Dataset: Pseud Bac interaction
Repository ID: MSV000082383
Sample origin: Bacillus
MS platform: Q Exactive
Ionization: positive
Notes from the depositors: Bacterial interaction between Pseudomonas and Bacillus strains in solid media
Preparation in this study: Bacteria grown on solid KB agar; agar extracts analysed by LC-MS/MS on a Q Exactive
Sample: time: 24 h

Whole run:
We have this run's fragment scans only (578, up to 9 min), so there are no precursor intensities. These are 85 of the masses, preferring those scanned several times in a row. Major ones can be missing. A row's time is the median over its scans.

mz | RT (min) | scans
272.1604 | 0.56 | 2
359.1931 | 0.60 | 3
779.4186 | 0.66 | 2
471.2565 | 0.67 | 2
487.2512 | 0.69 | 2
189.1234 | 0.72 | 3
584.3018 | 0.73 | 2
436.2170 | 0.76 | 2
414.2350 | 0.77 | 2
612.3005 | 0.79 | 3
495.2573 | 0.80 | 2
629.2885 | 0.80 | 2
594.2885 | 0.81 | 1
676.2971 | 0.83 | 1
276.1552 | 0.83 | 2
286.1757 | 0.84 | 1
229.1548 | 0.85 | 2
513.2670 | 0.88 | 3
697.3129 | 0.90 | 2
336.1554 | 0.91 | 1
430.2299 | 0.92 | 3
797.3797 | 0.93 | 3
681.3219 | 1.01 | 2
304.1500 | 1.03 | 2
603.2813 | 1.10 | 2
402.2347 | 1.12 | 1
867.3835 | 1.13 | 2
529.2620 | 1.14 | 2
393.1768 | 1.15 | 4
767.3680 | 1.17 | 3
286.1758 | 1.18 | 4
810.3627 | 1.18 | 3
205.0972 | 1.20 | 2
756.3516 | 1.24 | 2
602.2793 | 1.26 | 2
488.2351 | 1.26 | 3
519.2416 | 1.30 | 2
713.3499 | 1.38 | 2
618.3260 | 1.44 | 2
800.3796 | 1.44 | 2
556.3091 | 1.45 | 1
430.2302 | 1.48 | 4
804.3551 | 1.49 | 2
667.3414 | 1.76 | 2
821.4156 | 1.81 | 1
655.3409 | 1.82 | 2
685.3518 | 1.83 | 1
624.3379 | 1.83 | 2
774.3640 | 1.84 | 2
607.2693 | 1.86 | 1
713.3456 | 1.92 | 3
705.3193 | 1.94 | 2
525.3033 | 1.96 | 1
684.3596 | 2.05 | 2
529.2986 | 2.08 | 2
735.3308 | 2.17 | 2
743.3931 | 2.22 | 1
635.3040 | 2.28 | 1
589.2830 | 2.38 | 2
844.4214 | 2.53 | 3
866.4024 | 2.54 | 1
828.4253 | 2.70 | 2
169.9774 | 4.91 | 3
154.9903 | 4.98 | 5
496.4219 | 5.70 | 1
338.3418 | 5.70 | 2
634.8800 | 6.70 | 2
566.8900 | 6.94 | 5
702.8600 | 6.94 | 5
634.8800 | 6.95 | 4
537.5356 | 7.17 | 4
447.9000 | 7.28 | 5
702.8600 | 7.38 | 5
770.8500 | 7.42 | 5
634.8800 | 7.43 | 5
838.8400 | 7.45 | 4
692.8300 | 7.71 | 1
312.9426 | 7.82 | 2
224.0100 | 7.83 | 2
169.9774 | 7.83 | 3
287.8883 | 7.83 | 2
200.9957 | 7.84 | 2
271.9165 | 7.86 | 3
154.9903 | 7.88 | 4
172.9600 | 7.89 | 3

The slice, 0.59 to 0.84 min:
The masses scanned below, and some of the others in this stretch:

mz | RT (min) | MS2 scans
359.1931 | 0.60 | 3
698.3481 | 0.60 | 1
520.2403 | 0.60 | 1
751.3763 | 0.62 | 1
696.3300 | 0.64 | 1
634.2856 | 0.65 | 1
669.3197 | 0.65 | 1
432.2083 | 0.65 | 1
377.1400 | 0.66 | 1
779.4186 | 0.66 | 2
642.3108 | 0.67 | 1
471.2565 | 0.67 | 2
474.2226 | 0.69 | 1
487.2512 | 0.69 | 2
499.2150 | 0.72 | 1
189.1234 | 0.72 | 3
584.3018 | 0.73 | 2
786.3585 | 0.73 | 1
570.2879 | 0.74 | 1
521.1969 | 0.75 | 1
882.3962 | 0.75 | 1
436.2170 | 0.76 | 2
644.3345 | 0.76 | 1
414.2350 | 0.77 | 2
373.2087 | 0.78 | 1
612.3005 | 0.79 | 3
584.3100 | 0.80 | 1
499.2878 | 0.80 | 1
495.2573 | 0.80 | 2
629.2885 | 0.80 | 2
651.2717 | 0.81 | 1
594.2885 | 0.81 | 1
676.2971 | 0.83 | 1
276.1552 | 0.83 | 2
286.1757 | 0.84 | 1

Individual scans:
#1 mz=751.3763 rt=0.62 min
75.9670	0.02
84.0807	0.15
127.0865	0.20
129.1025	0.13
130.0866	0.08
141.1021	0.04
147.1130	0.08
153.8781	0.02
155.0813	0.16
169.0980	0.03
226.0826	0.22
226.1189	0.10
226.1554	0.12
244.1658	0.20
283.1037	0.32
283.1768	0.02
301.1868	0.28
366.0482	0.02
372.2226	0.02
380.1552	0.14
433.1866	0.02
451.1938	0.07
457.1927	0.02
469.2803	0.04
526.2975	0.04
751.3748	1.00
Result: C32H51N10O11+; most likely C32H50N10O11 as [M+H]+. No structure assigned. Estimated probability 0.73.
Peak formulas, by exact mass:
- 84.0807 C5H10N+
- 129.1025 C6H13N2O+
- 130.0866 C6H12NO2+
- 141.1021 C7H13N2O+
- 147.1130 C6H15N2O2+
- 169.0980 C8H13N2O2+
- 226.1189 C10H16N3O3+
- 226.1554 C11H20N3O2+
- 244.1658 C11H22N3O3+
- 283.1768 C13H23N4O3+
- 751.3748 precursor

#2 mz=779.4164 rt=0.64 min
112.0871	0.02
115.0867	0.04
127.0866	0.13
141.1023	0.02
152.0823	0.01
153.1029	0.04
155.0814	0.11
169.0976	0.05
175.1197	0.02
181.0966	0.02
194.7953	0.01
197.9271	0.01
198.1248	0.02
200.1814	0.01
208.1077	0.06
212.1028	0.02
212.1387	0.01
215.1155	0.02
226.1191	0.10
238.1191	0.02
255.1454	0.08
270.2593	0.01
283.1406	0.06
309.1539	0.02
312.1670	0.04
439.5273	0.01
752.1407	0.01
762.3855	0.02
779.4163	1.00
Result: Tentative composition C33H55N12O10+. Estimated probability 0.50.
Peak formulas, by exact mass:
- 112.0871 C5H10N3+
- 115.0867 C5H11N2O+
- 141.1023 C7H13N2O+
- 152.0823 C7H10N3O+
- 153.1029 C8H13N2O+
- 169.0976 C8H13N2O2+
- 175.1197 C6H15N4O2+
- 181.0966 C9H13N2O2+
- 208.1077 C10H14N3O2+
- 212.1028 C9H14N3O3+
- 212.1387 C10H18N3O2+
- 226.1191 C10H16N3O3+
- 238.1191 C11H16N3O3+
- 255.1454 C11H19N4O3+
- 762.3855 C33H52N11O10+ (loss of NH3)
- 779.4163 precursor
Candidates for C33H54N12O10 [M+H]+, with the chance of each:
- CC(NC(=O)C1CCCN1C(=O)CN)C(=O)NCC(=O)N1CCCC1C(=O)NC(C)C(=O)NCC(=O)N1CCCC1C(=O)NC(CCCN=C(N)N)C(=O)O (in silico): 10%
- none of these: 90%

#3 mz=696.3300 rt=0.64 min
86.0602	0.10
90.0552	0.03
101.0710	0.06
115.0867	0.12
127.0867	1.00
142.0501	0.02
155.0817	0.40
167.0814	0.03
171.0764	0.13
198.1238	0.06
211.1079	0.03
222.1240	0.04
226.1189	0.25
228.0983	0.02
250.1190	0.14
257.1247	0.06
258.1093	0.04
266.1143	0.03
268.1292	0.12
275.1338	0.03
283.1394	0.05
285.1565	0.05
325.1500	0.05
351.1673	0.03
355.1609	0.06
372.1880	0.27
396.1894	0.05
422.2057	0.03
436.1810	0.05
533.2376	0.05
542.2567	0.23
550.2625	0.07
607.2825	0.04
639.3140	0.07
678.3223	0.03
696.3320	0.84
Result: C29H46N9O11+; most likely C29H45N9O11 as [M+H]+. No structure assigned. Estimated probability 0.85.
Peak formulas, by exact mass:
- 86.0602 C4H8NO+
- 101.0710 C4H9N2O+
- 115.0867 C5H11N2O+
- 171.0764 C7H11N2O3+
- 198.1238 C9H16N3O2+
- 222.1240 C11H16N3O2+
- 226.1189 C10H16N3O3+
- 250.1190 C12H16N3O3+
- 607.2825 C26H39N8O9+ (loss of C3H7NO2)
- 696.3320 precursor
Candidates for C29H45N9O11 [M+H]+, with the chance of each:
- CC(NC(=O)CNC(=O)C(CCC(N)=O)NC(=O)C1CCCN1C(=O)CNC(=O)C1CC(O)CN1C(=O)C1CCCN1C(=O)CN)C(=O)O (in silico): 21%
- none of these: 79%

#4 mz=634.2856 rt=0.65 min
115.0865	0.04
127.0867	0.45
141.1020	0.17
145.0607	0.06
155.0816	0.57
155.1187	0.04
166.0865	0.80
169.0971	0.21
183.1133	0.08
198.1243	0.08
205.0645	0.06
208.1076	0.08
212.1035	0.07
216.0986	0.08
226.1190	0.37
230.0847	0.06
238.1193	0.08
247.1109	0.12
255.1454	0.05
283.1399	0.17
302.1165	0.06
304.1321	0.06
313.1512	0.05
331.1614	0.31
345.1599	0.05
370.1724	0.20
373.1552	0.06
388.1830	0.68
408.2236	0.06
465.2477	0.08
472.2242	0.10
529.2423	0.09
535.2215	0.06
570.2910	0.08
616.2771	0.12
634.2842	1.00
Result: Neutral losses: H2O to 616.2771. By mass alone: 155.1187 C8H15N2O+, 145.0607 C5H9N2O3+, 115.0865 C5H11N2O+.

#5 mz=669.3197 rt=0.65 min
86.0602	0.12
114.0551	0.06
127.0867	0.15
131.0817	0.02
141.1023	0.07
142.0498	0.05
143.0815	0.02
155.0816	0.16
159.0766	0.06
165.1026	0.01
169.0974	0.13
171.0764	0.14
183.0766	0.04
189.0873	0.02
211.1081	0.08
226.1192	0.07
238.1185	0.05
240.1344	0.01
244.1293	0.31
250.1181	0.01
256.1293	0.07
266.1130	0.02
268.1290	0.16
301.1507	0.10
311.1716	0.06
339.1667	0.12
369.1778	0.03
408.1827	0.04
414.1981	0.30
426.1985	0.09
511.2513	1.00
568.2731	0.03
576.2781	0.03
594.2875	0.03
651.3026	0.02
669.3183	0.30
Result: By mass alone: 171.0764 C7H11N2O3+, 159.0766 C6H11N2O3+, 142.0498 C6H8NO3+, 141.1023 C7H13N2O+, 114.0551 C5H8NO2+, 86.0602 C4H8NO+. Ranked ion formulas (unconfirmed): C27H49N4O15+ 0.08.

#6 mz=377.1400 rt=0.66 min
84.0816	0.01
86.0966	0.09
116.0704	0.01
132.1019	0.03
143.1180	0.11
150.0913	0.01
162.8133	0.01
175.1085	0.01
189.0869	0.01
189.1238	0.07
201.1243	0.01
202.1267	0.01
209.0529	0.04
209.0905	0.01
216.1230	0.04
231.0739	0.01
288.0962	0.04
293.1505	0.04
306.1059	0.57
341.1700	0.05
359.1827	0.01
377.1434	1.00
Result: By mass alone: 143.1180 C7H15N2O+, 132.1019 C6H14NO2+, 86.0966 C5H12N+. Often a marker: 86.0966 (leucine or isoleucine immonium); isomers are possible.

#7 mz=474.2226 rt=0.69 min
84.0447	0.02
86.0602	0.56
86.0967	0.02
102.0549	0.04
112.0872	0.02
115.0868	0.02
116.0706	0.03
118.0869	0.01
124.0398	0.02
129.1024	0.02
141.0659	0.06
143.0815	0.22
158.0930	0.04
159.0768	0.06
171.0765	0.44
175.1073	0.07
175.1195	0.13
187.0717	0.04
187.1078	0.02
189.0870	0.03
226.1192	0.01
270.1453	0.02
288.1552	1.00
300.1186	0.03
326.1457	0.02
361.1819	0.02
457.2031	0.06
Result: By mass alone: 171.0765 C7H11N2O3+, 143.0815 C6H11N2O2+, 141.0659 C6H9N2O2+, 86.0602 C4H8NO+.

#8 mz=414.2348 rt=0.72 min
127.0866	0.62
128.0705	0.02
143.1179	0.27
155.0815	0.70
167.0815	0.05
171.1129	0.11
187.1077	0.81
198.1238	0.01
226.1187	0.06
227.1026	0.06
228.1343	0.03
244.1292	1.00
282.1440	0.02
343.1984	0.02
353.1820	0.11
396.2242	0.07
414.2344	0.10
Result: Likely CC(N)C(=O)NC(C(=O)NCC(=O)N1CCCC1C(=O)NC(C)C(=O)O)C(C)C or a close isomer (C18H31N5O6, [M+H]+). Estimated probability 0.73. Likely class: Polypeptides.
Peak formulas, by exact mass:
- 143.1179 C7H15N2O+
- 167.0815 C8H11N2O2+
- 171.1129 C8H15N2O2+
- 187.1077 C8H15N2O3+
- 226.1187 C10H16N3O3+ (loss of C8H16N2O3)
- 227.1026 C10H15N2O4+ (loss of C8H17N3O2)
- 244.1292 C10H18N3O4+ (loss of C8H14N2O2)
- 353.1820 C16H25N4O5+ (loss of C2H7NO)
- 396.2242 C18H30N5O5+ (loss of H2O)
- 414.2344 precursor

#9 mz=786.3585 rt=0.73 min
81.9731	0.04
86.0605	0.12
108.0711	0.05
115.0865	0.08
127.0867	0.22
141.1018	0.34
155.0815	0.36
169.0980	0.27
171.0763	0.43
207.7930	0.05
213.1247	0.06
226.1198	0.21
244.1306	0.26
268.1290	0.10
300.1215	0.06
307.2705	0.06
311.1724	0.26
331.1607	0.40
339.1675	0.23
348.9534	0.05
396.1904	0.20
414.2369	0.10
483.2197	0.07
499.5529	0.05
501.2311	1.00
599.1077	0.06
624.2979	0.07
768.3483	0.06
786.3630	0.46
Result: By mass alone: 171.0763 C7H11N2O3+, 115.0865 C5H11N2O+, 86.0605 C4H8NO+.

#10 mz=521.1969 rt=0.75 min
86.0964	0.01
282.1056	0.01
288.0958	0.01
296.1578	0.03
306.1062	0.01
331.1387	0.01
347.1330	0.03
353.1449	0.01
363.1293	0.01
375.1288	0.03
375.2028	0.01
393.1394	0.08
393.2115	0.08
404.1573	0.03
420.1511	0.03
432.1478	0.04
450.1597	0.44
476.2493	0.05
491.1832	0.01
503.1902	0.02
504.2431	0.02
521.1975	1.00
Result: C20H30N6NaO9+; most likely C20H30N6O9 as [M+Na]+. No structure assigned. Estimated probability 0.86.
Peak formulas, by exact mass:
- 404.1573 C18H22N5O6+
- 432.1478 C17H23N5NaO7+ (loss of C3H7NO2)
- 521.1975 precursor

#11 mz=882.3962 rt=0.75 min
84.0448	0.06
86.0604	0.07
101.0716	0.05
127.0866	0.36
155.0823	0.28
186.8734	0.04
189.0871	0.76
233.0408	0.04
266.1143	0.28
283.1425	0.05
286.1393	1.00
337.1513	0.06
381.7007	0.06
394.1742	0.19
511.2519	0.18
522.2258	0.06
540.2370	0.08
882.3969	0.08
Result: Tentative composition C36H56N11O15+. Estimated probability 0.59.
Peak formulas, by exact mass:
- 84.0448 C4H6NO+
- 86.0604 C4H8NO+
- 101.0716 C4H9N2O+
- 189.0871 C7H13N2O4+
- 286.1393 C12H20N3O5+
- 882.3969 precursor

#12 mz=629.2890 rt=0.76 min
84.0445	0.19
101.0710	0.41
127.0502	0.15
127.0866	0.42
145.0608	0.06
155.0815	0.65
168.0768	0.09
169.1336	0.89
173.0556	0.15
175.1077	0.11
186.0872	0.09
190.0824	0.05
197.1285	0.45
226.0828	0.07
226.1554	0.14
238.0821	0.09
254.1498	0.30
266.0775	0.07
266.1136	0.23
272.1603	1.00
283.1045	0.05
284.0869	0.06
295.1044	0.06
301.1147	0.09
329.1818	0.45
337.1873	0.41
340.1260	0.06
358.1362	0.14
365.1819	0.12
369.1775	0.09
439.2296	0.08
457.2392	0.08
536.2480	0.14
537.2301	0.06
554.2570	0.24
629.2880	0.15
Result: C25H41N8O11+; most likely C25H40N8O11 as [M+H]+. No structure assigned. Estimated probability 0.82.
Peak formulas, by exact mass:
- 84.0445 C4H6NO+
- 101.0710 C4H9N2O+
- 127.0502 C5H7N2O2+
- 145.0608 C5H9N2O3+
- 168.0768 C7H10N3O2+
- 169.1336 C9H17N2O+
- 173.0556 C6H9N2O4+
- 175.1077 C7H15N2O3+
- 186.0872 C7H12N3O3+
- 190.0824 C6H12N3O4+
- 197.1285 C10H17N2O2+
- 226.1554 C11H20N3O2+
- 238.0821 C10H12N3O4+
- 254.1498 C12H20N3O3+
- 284.0869 C11H14N3O6+
- 340.1260 C13H18N5O6+
- 536.2480 C23H34N7O8+ (loss of C2H7NO3)
- 537.2301 C23H33N6O9+ (loss of C2H8N2O2)
- 554.2570 C23H36N7O9+ (loss of C2H5NO2)
- 629.2880 precursor
Candidates for C25H40N8O11 [M+H]+, with the chance of each:
- CC(C)C(NC(=O)C1CCCN1C(=O)CNC(=O)C(CCC(N)=O)NC(=O)C(CC(=O)O)NC(=O)CN)C(=O)NCC(=O)O (in silico): 17%
- none of these: 83%

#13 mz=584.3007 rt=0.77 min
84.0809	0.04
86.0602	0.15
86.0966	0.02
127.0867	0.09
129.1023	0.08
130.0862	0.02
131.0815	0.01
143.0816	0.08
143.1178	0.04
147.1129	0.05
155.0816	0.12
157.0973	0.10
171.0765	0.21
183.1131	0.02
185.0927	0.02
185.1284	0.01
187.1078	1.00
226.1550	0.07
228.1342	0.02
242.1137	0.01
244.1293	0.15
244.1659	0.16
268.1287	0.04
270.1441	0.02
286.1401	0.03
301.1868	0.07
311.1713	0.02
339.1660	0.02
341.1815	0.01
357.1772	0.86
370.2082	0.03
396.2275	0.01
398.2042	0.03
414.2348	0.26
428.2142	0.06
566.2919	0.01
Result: By mass alone: 171.0765 C7H11N2O3+, 157.0973 C7H13N2O2+, 143.0816 C6H11N2O2+, 129.1023 C6H13N2O+, 86.0602 C4H8NO+.

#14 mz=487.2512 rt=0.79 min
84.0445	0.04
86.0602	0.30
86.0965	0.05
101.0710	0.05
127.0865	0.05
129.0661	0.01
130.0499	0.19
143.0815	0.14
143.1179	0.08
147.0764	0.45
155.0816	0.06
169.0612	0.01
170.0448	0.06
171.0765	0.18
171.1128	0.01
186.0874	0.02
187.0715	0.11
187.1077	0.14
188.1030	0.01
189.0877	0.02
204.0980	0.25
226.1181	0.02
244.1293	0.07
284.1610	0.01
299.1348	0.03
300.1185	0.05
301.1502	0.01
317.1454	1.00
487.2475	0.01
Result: C20H35N6O8+; most likely C20H34N6O8 as [M+H]+. No structure assigned. This scan alone may not settle the call. Estimated probability 0.79.
Peak formulas, by exact mass:
- 84.0445 C4H6NO+
- 86.0602 C4H8NO+
- 86.0965 C5H12N+
- 101.0710 C4H9N2O+
- 130.0499 C5H8NO3+
- 143.0815 C6H11N2O2+
- 143.1179 C7H15N2O+
- 147.0764 C5H11N2O3+
- 170.0448 C7H8NO4+
- 171.0765 C7H11N2O3+
- 187.0715 C7H11N2O4+
- 187.1077 C8H15N2O3+
- 204.0980 C7H14N3O4+
- 244.1293 C10H18N3O4+
- 300.1185 C12H18N3O6+ (loss of C8H17N3O2)
- 317.1454 C12H21N4O6+ (loss of C8H14N2O2)
- 487.2475 precursor

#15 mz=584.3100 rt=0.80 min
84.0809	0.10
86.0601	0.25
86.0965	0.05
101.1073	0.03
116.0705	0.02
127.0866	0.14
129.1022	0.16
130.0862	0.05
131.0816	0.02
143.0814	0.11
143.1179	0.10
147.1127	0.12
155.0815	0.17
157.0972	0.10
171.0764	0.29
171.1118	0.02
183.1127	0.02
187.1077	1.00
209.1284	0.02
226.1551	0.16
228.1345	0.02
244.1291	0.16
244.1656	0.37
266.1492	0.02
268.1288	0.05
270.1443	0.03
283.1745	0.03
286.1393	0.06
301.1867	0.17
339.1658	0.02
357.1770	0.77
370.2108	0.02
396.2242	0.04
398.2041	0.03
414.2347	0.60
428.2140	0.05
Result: By mass alone: 171.0764 C7H11N2O3+, 157.0972 C7H13N2O2+, 147.1127 C6H15N2O2+, 143.1179 C7H15N2O+, 143.0814 C6H11N2O2+, 86.0965 C5H12N+, 86.0601 C4H8NO+, 84.0809 C5H10N+.

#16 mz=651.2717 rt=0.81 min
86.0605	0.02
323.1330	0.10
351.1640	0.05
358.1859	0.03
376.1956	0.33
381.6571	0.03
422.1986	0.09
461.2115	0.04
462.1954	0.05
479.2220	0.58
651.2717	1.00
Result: Elutes with scan 12, and the two masses fit one molecule, C25H40N8O11, as [M+H]+ there and [M+Na]+ here. That would make the ion C25H40N8NaO11+.

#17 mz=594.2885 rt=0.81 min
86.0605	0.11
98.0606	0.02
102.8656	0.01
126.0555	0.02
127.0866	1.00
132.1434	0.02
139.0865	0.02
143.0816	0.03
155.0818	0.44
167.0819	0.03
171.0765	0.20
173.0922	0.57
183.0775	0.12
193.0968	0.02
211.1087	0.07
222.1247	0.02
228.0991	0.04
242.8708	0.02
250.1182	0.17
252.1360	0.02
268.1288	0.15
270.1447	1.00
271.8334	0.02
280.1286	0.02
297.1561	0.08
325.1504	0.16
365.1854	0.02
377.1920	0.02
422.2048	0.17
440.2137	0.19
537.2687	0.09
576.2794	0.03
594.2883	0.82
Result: [M+H]+ of C26H39N7O9; a weak lead is NCC(=O)N1CCCC1C(=O)N1CC(O)CC1C(=O)NCC(=O)N1CCCC1C(=O)N1CC(O)CC1C(=O)NCC=O or something close to it. Estimated probability 0.51.
Peak formulas, by exact mass:
- 86.0605 C4H8NO+
- 171.0765 C7H11N2O3+
- 173.0922 C7H13N2O3+
- 211.1087 C10H15N2O3+
- 250.1182 C12H16N3O3+
- 268.1288 C12H18N3O4+
- 297.1561 C13H21N4O4+
- 440.2137 C19H30N5O7+ (loss of C7H10N2O2)
- 537.2687 C24H37N6O8+ (loss of C2H3NO)
- 594.2883 precursor

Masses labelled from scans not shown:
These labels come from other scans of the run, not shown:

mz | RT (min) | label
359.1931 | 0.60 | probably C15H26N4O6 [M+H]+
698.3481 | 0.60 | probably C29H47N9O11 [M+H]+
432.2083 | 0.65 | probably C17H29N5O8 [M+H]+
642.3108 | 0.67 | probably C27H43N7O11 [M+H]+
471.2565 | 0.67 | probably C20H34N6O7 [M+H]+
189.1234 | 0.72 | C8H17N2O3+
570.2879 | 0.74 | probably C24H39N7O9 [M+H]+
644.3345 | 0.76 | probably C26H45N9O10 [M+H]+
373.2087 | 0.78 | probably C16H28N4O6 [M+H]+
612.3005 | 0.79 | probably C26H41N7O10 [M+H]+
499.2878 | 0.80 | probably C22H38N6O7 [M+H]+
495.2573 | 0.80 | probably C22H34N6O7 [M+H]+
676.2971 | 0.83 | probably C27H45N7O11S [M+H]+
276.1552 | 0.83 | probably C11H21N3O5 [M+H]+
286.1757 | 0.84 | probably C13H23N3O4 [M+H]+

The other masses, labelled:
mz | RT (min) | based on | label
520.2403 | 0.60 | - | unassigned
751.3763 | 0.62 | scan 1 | probably C32H50N10O11 [M+H]+
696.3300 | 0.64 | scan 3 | probably C29H45N9O11 [M+H]+
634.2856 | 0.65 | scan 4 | unassigned
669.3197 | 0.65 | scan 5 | unassigned
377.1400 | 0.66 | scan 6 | unassigned
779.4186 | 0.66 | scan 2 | tentatively C33H55N12O10+
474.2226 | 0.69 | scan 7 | unassigned
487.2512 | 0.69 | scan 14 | probably C20H34N6O8 [M+H]+
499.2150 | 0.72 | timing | probably [M+H]+ of the molecule that gives 521.1969 (C20H30N6O9)
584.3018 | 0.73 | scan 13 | unassigned
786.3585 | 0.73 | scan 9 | unassigned
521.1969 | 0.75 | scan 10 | probably C20H30N6O9 [M+Na]+
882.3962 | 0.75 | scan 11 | tentatively C36H56N11O15+
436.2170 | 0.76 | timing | probably [M+Na]+ of the molecule that gives 414.2350 (C18H31N5O6)
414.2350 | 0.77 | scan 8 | likely CC(N)C(=O)NC(C(=O)NCC(=O)N1CCCC1C(=O)NC(C)C(=O)O)C(C)C or an isomer, C18H31N5O6 [M+H]+
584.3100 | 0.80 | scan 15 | unassigned
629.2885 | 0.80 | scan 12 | probably C25H40N8O11 [M+H]+
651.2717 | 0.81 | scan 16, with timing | probably [M+Na]+ of the molecule that gives 629.2885 (C25H40N8O11)
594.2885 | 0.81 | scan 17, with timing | tentatively NCC(=O)N1CCCC1C(=O)N1CC(O)CC1C(=O)NCC(=O)N1CCCC1C(=O)N1CC(O)CC1C(=O)NCC=O or an isomer, C26H39N7O9 [M+H]+, though it may just be [M+H-H2O]+ of the molecule that gives 612.3005 (C26H41N7O10)

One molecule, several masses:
- At 0.75 min, 2 masses probably come from one molecule, C20H30N6O9: 521.1969 [M+Na]+ and 499.2150 [M+H]+.
- At 0.77 min, 2 masses probably come from one molecule, likely CC(N)C(=O)NC(C(=O)NCC(=O)N1CCCC1C(=O)NC(C)C(=O)O)C(C)C or an isomer (C18H31N5O6): 414.2350 [M+H]+ and 436.2170 [M+Na]+.
- At 0.80 min, 2 masses probably come from one molecule, C25H40N8O11: 629.2885 [M+H]+ and 651.2717 [M+Na]+.